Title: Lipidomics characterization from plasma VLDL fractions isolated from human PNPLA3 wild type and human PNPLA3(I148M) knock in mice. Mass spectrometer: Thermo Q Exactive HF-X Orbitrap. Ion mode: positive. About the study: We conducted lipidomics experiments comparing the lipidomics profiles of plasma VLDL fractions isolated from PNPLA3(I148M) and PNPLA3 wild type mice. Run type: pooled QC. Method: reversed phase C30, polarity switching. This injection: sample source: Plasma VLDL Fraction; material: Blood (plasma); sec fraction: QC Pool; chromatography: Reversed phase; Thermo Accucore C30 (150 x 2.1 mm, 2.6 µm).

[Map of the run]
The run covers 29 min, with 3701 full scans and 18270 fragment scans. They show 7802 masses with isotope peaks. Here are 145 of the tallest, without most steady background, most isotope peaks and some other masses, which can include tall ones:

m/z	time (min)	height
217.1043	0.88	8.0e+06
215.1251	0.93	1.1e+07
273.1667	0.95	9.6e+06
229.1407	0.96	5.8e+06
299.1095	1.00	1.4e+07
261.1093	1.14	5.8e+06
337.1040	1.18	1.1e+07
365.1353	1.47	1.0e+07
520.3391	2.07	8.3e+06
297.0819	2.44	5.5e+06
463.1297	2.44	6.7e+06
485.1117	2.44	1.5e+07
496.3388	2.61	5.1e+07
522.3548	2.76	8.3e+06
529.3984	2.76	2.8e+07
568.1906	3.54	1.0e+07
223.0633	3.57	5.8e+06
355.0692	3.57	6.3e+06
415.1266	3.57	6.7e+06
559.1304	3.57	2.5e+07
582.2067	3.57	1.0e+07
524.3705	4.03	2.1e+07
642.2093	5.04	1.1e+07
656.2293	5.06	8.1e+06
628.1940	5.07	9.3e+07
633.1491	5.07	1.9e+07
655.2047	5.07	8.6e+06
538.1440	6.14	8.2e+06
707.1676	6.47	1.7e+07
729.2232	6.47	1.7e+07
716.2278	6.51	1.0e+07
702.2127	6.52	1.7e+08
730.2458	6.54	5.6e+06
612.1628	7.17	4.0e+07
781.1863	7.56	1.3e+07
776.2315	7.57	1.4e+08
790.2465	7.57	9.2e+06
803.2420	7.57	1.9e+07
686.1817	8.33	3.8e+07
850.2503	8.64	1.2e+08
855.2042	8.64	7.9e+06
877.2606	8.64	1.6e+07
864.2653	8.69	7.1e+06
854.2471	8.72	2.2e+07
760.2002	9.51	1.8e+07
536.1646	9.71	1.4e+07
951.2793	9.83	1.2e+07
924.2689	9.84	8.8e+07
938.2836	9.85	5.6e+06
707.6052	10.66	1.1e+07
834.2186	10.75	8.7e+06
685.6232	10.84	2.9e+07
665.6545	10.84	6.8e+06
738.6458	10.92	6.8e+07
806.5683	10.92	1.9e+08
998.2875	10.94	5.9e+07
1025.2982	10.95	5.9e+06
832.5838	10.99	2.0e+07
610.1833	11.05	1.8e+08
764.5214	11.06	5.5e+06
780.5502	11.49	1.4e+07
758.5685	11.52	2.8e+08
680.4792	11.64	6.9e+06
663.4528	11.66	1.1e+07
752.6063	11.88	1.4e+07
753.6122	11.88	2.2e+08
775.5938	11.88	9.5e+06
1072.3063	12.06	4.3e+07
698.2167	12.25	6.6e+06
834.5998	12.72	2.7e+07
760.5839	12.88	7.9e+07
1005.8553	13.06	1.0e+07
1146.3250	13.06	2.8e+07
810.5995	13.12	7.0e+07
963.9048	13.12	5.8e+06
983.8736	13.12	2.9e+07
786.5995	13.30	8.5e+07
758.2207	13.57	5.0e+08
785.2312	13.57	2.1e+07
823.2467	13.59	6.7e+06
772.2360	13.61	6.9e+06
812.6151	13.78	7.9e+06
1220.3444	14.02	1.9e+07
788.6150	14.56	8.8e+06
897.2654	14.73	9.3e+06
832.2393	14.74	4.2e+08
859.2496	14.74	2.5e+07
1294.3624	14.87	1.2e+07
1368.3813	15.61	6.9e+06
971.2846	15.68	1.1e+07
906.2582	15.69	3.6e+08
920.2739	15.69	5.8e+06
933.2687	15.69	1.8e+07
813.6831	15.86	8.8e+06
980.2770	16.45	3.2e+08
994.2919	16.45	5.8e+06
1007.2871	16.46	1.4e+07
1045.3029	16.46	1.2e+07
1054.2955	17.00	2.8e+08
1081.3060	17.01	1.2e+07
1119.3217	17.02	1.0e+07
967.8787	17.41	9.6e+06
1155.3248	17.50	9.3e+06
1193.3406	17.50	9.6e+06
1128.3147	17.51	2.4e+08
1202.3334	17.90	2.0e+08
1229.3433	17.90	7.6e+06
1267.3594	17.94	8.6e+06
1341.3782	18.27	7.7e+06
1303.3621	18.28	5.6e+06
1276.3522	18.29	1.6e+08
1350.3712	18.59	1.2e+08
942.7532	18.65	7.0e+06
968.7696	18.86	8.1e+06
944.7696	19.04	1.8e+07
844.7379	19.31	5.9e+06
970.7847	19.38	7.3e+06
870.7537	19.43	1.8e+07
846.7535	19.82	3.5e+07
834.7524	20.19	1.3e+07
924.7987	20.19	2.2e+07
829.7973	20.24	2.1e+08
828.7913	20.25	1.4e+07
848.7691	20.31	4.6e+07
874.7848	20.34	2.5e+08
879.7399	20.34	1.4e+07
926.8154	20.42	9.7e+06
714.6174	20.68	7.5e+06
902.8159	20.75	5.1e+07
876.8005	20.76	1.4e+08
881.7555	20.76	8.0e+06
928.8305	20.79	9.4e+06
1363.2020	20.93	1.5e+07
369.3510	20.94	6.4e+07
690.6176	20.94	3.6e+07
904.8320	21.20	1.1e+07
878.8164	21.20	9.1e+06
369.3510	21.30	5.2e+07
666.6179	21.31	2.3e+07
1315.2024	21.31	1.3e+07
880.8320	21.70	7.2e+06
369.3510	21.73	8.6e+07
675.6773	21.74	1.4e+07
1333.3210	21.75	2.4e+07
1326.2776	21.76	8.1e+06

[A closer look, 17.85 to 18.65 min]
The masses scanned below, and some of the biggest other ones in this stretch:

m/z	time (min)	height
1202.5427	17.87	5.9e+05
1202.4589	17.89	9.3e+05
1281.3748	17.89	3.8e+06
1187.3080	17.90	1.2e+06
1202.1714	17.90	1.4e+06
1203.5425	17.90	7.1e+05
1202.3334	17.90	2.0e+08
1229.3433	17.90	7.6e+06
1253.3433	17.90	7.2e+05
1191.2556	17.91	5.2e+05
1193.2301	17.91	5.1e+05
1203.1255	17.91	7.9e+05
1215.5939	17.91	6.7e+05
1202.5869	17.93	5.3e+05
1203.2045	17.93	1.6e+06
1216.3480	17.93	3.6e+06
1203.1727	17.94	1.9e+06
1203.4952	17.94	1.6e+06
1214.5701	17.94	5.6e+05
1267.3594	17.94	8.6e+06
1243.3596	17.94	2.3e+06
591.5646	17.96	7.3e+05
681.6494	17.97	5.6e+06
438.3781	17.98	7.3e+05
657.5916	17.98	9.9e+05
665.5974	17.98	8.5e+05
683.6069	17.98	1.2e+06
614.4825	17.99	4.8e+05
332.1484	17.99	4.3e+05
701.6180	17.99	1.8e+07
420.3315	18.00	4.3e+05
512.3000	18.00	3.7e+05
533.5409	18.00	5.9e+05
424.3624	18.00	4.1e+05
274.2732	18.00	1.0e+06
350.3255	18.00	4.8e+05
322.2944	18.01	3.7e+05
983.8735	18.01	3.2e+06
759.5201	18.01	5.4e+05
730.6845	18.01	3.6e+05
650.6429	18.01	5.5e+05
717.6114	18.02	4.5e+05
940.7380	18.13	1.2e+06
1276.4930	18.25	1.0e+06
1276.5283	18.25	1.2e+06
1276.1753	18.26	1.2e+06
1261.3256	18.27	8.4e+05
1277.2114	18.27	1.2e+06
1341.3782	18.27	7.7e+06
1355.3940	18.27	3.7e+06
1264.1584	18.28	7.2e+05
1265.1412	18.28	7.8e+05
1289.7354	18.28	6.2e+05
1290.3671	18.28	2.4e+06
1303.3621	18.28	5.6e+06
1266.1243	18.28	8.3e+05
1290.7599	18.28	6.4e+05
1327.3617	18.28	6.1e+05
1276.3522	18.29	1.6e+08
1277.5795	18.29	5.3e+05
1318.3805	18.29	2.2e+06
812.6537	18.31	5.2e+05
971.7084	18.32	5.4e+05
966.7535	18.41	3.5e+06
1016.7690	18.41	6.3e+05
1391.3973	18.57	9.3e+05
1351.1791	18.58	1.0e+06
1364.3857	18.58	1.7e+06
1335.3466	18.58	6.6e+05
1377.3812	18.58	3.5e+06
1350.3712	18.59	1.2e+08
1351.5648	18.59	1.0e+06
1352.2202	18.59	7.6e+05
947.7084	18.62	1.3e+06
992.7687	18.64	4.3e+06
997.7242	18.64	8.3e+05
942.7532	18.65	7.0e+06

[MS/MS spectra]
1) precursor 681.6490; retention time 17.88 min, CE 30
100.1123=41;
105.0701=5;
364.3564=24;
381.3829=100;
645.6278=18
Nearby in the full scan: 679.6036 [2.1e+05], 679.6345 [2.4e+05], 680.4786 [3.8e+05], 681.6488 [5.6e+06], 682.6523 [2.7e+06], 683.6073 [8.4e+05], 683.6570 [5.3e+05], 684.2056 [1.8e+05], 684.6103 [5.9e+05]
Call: Composition C42H85N2O4+; not identified further.

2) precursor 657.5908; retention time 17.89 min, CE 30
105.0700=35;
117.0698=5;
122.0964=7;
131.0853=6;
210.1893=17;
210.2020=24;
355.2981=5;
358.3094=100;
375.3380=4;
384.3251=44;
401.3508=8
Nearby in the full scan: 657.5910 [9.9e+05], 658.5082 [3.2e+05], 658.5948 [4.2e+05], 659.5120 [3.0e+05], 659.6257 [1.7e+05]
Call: Best ion formula, uncertain: C42H77N2O3+.

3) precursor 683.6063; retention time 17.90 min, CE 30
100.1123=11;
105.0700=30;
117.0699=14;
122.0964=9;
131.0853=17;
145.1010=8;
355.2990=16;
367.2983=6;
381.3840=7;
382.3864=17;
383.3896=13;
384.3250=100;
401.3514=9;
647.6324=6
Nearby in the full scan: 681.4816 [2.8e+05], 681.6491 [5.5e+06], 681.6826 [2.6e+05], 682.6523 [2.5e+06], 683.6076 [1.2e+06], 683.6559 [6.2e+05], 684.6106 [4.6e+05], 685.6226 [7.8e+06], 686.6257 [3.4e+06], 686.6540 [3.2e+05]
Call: Low-mass fragments fit 145.1010 C11H13+, 131.0853 C10H11+, 122.0964 C8H12N+, 117.0699 C9H9+, 105.0700 C8H9+, 100.1123 C6H14N+.

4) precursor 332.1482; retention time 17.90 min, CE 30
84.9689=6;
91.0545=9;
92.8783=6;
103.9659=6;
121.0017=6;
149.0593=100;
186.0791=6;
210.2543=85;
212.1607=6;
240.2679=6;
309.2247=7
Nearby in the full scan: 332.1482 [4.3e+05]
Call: Composition C18H22NO5+; not identified further. A better scan would help confirm this.
Fragment ions:
149.0593 C9H9O2+
91.0545 C7H7+

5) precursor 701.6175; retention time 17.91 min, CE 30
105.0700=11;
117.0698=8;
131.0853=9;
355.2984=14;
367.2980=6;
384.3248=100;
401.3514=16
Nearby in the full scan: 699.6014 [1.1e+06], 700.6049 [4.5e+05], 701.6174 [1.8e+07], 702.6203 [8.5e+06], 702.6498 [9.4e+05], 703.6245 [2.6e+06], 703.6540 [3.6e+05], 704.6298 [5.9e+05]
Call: Best ion formula, uncertain: C44H81N2O4+. Likely class: Fatty Acyls.
Fragment ions:
131.0853 C10H11+
117.0698 C9H9+
105.0700 C8H9+
Ranked candidates for C44H80N2O4 [M+H]+:
CCCCCCC(O)CCCCCCCCCCC(=O)NCc1cccc(CNC(=O)CCCCCCCCCCC(O)CCCCCC)c1 0.51
something else 0.49

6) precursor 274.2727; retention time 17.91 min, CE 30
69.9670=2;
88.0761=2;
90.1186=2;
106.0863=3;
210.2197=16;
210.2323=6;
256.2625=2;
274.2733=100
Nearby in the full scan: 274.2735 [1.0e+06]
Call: Best ion formula, uncertain: C16H36NO2+. A better scan would help confirm this.

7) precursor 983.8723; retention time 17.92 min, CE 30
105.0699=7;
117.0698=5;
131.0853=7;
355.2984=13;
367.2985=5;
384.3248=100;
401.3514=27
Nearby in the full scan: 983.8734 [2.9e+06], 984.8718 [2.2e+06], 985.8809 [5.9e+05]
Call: Low-mass fragments fit 131.0853 C10H11+, 105.0699 C8H9+.

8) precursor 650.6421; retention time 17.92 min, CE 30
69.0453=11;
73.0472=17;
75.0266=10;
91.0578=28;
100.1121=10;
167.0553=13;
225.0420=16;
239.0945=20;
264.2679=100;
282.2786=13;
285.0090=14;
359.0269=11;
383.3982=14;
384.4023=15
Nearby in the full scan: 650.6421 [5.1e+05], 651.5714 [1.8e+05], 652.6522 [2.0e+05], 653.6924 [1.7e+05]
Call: Lipid: Cer 18:1;O2/24:0 (C42H83NO3, [M+H]+). Double-bond positions are not determined.
Fragment ions:
282.2786 C18H36NO+
100.1121 C6H14N+

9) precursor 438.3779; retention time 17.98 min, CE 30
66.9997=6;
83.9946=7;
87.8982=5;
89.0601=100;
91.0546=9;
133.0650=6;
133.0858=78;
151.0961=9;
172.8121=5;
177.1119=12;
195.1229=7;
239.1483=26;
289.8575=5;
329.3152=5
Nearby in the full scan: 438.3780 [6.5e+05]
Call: Likely formula C23H48O6 ([M+NH4]+, ion C23H52NO6+). Likely class: Organooxygen compounds.
Fragment ions:
239.1483 C10H23O6+
195.1229 C8H19O5+
151.0961 C6H15O4+
133.0650 C9H9O+
91.0546 C7H7+
Ranked candidates for C23H48O6 [M+NH4]+:
2-[2-[2-[2-(2-tridecoxyethoxy)ethoxy]ethoxy]ethoxy]ethanol, CCCCCCCCCCCCCOCCOCCOCCOCCOCCO 0.13
CCCCCCCCCCCC(C)OCCOCCOCCOCCOCCO (in silico) 0.08
CCCCCCCC(CCCCC)OCCOCCOCCOCCOCCO 0.03
something else 0.76

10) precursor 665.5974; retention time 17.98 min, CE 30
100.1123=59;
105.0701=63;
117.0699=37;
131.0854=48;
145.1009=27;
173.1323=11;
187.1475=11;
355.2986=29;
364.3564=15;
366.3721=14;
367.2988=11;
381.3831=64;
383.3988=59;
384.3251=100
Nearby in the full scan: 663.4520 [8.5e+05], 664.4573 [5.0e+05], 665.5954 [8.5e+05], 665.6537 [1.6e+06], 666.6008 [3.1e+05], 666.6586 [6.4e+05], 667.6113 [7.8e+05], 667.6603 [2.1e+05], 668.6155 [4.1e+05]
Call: Low-mass fragments fit 173.1323 C13H17+, 145.1009 C11H13+, 131.0854 C10H11+, 117.0699 C9H9+, 105.0701 C8H9+, 100.1123 C6H14N+. The spectrum may be mixed.

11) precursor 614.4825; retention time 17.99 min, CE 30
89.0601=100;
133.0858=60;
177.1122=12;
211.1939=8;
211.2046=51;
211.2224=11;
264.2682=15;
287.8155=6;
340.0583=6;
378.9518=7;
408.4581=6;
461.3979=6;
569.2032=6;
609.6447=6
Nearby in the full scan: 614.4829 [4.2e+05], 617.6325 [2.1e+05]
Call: Likely formula C31H64O10 ([M+NH4]+, ion C31H68NO10+).
Fragment ions:
408.4581 C28H58N+
264.2682 C18H34N+
177.1122 C8H17O4+
133.0858 C6H13O3+
89.0601 C4H9O2+
Ranked candidates for C31H64O10 [M+NH4]+:
CCCCCCCCCCCCCOCCOCCOCCOCCOCCOCCOCCOCCOCCO 0.15
something else 0.85

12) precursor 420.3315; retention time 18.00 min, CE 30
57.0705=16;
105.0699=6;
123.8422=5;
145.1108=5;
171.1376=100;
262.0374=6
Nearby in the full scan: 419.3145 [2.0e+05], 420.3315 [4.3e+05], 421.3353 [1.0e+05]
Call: Likely formula C22H42O6 ([M+NH4]+, ion C22H46NO6+).
Fragment ions:
171.1376 C10H19O2+
105.0699 C8H9+
57.0705 C4H9+
Ranked candidates for C22H42O6 [M+NH4]+:
Triethylene glycol bis(2-ethylhexanoate), CCCCC(CC)C(=O)OCCOCCOCCOC(=O)C(CC)CCCC 0.22
something else 0.78

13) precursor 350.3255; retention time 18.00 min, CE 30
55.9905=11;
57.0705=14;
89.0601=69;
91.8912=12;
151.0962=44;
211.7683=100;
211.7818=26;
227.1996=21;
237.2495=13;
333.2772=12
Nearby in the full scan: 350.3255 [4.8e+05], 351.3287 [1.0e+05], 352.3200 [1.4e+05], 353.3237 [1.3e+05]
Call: Composition C19H44NO4+; not identified further. Much of the strong signal is not assigned to this ion.

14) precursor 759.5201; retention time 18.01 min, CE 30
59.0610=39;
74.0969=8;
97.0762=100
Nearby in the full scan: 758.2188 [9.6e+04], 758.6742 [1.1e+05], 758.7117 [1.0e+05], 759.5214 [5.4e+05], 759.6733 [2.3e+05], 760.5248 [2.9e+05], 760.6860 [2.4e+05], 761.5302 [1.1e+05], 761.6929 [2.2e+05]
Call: Low-mass fragments fit 97.0762 C5H9N2+, 74.0969 C4H12N+.

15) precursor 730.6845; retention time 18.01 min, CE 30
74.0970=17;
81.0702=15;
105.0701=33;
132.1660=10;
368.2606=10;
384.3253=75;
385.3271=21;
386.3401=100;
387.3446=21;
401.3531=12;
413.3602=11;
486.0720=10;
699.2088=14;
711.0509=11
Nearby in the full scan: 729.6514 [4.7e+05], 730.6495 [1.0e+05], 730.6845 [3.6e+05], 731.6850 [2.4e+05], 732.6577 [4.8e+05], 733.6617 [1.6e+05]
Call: Low-mass fragments fit 105.0701 C8H9+, 81.0702 C6H9+.

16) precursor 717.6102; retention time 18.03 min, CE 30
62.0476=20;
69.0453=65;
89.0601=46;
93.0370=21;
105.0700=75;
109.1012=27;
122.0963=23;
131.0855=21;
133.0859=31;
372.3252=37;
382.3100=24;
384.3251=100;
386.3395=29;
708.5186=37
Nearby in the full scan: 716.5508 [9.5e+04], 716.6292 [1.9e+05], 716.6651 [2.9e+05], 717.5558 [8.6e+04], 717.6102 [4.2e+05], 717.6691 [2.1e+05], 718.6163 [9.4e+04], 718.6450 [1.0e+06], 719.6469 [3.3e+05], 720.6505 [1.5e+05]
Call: Low-mass fragments fit 133.0859 C6H13O3+, 131.0855 C10H11+, 122.0963 C8H12N+, 109.1012 C8H13+, 105.0700 C8H9+, 89.0601 C4H9O2+.

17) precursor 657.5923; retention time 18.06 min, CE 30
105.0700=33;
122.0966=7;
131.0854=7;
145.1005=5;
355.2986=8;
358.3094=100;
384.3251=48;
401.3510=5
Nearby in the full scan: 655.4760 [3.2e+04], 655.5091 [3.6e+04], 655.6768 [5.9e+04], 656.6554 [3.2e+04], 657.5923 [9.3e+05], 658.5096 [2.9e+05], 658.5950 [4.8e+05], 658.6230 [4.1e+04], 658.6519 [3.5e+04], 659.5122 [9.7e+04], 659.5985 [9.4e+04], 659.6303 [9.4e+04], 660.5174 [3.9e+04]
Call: Best ion formula, uncertain: C42H77N2O3+.

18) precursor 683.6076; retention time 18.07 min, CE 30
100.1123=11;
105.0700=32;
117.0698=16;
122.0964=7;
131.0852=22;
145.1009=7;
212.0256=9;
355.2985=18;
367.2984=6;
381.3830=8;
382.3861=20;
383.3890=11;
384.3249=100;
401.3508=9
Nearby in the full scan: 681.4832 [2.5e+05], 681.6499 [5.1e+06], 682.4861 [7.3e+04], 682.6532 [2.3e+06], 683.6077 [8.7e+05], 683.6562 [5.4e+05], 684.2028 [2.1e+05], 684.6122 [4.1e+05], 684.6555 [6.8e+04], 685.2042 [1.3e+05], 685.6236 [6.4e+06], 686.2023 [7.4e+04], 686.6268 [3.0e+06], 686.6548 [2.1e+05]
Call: Low-mass fragments fit 145.1009 C11H13+, 131.0852 C10H11+, 122.0964 C8H12N+, 117.0698 C9H9+, 105.0700 C8H9+, 100.1123 C6H14N+.

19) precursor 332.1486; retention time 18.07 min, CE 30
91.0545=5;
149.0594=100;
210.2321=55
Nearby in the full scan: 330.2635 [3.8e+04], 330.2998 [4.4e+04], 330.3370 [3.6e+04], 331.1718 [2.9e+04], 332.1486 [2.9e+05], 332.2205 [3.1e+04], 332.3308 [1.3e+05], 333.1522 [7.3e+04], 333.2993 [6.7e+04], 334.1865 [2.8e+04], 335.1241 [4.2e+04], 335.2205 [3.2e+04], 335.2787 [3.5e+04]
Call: Composition C18H22NO5+; not identified further.
Fragment ions:
149.0594 C9H9O2+
91.0545 C7H7+

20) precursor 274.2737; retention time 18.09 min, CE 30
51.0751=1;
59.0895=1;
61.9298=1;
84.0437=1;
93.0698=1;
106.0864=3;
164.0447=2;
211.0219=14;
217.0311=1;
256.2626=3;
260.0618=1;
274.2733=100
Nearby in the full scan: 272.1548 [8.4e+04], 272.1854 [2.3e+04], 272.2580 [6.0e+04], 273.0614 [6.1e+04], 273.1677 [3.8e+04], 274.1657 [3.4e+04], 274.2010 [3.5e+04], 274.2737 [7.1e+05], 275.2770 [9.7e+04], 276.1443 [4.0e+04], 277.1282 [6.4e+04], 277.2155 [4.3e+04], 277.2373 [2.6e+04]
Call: Best ion formula, uncertain: C16H36NO2+.

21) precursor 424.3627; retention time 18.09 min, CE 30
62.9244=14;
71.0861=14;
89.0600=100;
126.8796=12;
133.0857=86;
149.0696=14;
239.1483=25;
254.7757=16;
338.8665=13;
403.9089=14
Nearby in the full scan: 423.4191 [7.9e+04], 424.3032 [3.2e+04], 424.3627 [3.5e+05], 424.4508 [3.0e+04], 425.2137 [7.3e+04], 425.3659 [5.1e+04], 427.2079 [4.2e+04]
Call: Likely Laureth-5, CCCCCCCCCCCCOCCOCCOCCOCCOCCO or a close isomer (C22H46O6, [M+NH4]+). Likely class: Organooxygen compounds.
Fragment ions:
239.1483 C10H23O6+
71.0861 C5H11+
Ranked candidates for C22H46O6 [M+NH4]+:
Laureth-5, CCCCCCCCCCCCOCCOCCOCCOCCOCCO 0.33
CCCCCCCCCCC(C)OCCOCCOCCOCCOCCO 0.06
something else 0.61

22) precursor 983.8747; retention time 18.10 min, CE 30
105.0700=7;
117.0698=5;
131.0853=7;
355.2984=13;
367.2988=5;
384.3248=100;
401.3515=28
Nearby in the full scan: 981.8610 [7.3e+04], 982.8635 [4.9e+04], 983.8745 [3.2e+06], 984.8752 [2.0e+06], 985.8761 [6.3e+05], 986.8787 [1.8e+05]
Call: Low-mass fragments fit 131.0853 C10H11+, 117.0698 C9H9+, 105.0700 C8H9+.

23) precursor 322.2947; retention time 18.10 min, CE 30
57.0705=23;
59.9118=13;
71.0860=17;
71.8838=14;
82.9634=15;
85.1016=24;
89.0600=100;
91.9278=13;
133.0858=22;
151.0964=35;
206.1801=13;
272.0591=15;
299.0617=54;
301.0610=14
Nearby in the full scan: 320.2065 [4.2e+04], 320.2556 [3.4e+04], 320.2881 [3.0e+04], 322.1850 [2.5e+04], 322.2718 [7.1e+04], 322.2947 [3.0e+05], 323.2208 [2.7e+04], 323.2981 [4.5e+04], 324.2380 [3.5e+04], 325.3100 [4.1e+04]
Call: Likely formula C17H36O4 ([M+NH4]+, ion C17H40NO4+). Likely class: Organooxygen compounds. A better scan would help confirm this.
Fragment ions:
151.0964 C6H15O4+
85.1016 C6H13+
71.0860 C5H11+
57.0705 C4H9+
Ranked candidates for C17H36O4 [M+NH4]+:
2-[2-(2-undecoxyethoxy)ethoxy]ethanol, CCCCCCCCCCCOCCOCCOCCO 0.30
something else 0.70

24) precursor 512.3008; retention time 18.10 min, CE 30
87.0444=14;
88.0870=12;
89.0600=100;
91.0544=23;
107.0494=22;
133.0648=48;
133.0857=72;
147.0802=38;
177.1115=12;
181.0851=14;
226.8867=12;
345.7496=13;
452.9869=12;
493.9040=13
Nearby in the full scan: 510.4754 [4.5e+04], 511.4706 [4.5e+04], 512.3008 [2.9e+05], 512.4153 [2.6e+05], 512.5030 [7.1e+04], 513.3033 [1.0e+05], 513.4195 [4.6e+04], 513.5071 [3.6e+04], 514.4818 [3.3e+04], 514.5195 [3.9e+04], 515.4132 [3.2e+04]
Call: Low-mass fragments fit 147.0802 C10H11O+, 133.0857 C6H13O3+, 107.0494 C7H7O+, 91.0544 C7H7+, 89.0600 C4H9O2+, 88.0870 C3H10N3+, 87.0444 C4H7O2+. The spectrum may be mixed.

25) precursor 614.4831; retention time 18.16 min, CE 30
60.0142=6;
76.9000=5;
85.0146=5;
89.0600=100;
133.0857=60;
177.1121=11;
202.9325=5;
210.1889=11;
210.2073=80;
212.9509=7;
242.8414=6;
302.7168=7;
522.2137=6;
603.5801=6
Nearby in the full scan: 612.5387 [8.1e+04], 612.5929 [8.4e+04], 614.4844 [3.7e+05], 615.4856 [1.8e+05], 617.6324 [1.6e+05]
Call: Likely formula C31H64O10 ([M+NH4]+, ion C31H68NO10+).
Fragment ions:
177.1121 C8H17O4+
133.0857 C6H13O3+
89.0600 C4H9O2+
Ranked candidates for C31H64O10 [M+NH4]+:
CCCCCCCCCCCCCOCCOCCOCCOCCOCCOCCOCCOCCOCCO 0.30
CCCCCCCOCCOCCOCCOCCOCCOCCOCCOCCOCCOCCCCCC 0.05
something else 0.65

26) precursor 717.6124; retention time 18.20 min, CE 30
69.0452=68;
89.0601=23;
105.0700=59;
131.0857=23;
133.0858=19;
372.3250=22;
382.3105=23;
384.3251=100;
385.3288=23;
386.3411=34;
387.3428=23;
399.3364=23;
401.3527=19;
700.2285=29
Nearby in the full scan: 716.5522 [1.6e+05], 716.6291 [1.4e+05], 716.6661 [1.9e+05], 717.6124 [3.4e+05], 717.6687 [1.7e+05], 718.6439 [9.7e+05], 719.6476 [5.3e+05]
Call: Low-mass fragments fit 133.0858 C6H13O3+, 131.0857 C10H11+, 105.0700 C8H9+, 89.0601 C4H9O2+, 69.0452 C3H5N2+.

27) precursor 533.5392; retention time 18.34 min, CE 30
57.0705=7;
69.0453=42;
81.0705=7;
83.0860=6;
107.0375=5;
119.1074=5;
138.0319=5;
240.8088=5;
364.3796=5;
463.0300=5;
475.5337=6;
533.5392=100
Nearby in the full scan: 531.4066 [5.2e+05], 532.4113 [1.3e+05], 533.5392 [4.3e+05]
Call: Low-mass fragments fit 83.0860 C6H11+, 69.0453 C3H5N2+. Candidate ion formulas, none certain: C35H69N2O+, score 0.16.

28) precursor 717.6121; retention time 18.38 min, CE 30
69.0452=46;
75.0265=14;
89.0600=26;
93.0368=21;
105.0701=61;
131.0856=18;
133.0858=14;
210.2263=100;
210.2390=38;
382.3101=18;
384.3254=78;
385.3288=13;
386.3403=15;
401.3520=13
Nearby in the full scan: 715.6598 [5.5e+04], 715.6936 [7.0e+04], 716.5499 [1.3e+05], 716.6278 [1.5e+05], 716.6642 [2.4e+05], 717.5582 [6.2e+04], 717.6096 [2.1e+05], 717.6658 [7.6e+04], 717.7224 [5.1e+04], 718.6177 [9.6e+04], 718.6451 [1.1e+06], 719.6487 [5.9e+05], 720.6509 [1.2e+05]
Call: Low-mass fragments fit 133.0858 C6H13O3+, 131.0856 C10H11+, 105.0701 C8H9+, 89.0600 C4H9O2+, 69.0452 C3H5N2+.

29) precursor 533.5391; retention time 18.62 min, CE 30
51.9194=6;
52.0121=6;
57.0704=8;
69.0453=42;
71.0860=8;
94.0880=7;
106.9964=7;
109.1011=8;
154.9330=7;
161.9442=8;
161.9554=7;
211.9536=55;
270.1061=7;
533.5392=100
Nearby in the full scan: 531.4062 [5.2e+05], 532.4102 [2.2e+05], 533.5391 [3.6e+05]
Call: Low-mass fragments fit 109.1011 C8H13+, 71.0860 C5H11+, 69.0453 C3H5N2+, 57.0704 C4H9+.

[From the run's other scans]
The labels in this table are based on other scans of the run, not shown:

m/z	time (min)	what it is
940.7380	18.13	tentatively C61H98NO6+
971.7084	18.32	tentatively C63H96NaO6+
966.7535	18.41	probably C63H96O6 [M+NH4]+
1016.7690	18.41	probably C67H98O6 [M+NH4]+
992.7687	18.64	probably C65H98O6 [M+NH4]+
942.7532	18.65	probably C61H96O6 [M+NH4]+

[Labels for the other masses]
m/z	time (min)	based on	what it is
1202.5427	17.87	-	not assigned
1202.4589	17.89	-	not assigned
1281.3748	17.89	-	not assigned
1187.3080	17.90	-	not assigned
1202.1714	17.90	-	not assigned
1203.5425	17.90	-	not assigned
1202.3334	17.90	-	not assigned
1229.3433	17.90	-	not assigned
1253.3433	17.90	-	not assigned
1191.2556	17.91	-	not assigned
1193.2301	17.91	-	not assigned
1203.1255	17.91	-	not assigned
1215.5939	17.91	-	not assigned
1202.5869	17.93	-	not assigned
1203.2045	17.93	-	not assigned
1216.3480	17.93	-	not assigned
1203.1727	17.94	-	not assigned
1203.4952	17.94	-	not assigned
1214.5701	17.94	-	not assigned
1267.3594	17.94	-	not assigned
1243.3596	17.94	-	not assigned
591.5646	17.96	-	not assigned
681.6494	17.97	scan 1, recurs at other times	probably C42H85N2O4+ (perhaps background, or a peak's tail)
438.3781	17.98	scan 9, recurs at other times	probably C23H48O6 [M+NH4]+ (perhaps background, or a peak's tail)
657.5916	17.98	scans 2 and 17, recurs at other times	tentatively C42H77N2O3+ (perhaps background, or a peak's tail)
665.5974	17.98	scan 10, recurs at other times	not assigned (perhaps background, or a peak's tail)
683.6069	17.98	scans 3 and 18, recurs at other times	not assigned (perhaps background, or a peak's tail)
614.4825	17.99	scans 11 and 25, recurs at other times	probably C31H64O10 [M+NH4]+ (perhaps background, or a peak's tail)
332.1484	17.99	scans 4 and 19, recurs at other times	probably C18H22NO5+ (perhaps background, or a peak's tail)
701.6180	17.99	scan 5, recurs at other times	tentatively C44H81N2O4+ (perhaps background, or a peak's tail)
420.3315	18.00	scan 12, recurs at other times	probably C22H42O6 [M+NH4]+ (perhaps background, or a peak's tail)
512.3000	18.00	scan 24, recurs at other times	not assigned (perhaps background, or a peak's tail)
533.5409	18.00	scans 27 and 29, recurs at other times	not assigned (perhaps background, or a peak's tail)
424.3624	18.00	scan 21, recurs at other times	likely Laureth-5 or an isomer, C22H46O6 [M+NH4]+, usually a lab contaminant (perhaps background, or a peak's tail)
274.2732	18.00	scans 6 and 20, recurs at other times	tentatively C16H36NO2+ (perhaps background, or a peak's tail)
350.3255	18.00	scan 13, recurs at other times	probably C19H44NO4+ (the spectrum may be mixed) (perhaps background, or a peak's tail)
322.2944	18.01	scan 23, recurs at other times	probably C17H36O4 [M+NH4]+ (perhaps background, or a peak's tail)
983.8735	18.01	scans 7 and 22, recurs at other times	not assigned (perhaps background, or a peak's tail)
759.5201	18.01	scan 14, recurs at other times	not assigned (perhaps background, or a peak's tail)
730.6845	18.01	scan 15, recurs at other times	not assigned (perhaps background, or a peak's tail)
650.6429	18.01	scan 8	Cer 18:1;O2/24:0, C42H83NO3 [M+H]+
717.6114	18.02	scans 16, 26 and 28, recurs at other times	not assigned (perhaps background, or a peak's tail)
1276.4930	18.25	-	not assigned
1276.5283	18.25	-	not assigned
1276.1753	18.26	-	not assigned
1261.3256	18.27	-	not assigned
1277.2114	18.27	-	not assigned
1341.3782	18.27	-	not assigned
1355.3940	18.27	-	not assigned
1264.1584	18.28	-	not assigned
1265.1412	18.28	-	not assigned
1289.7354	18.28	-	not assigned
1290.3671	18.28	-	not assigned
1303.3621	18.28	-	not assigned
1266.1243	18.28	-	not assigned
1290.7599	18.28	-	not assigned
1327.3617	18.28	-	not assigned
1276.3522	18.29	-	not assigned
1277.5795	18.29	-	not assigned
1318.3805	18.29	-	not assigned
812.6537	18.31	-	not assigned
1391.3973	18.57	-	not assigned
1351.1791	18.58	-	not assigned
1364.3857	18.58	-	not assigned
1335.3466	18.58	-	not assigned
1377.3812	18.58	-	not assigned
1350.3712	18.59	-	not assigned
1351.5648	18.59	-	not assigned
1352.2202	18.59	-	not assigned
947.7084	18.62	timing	probably [M+Na]+ of the molecule that gives 942.7532 (C61H96O6)
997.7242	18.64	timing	probably [M+Na]+ of the molecule that gives 992.7687 (C65H98O6)

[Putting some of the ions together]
- At 18.64 min, 2 masses probably come from one molecule, C65H98O6: 992.7687 [M+NH4]+ and 997.7242 [M+Na]+.
- At 18.65 min, 2 masses probably come from one molecule, C61H96O6: 942.7532 [M+NH4]+ and 947.7084 [M+Na]+.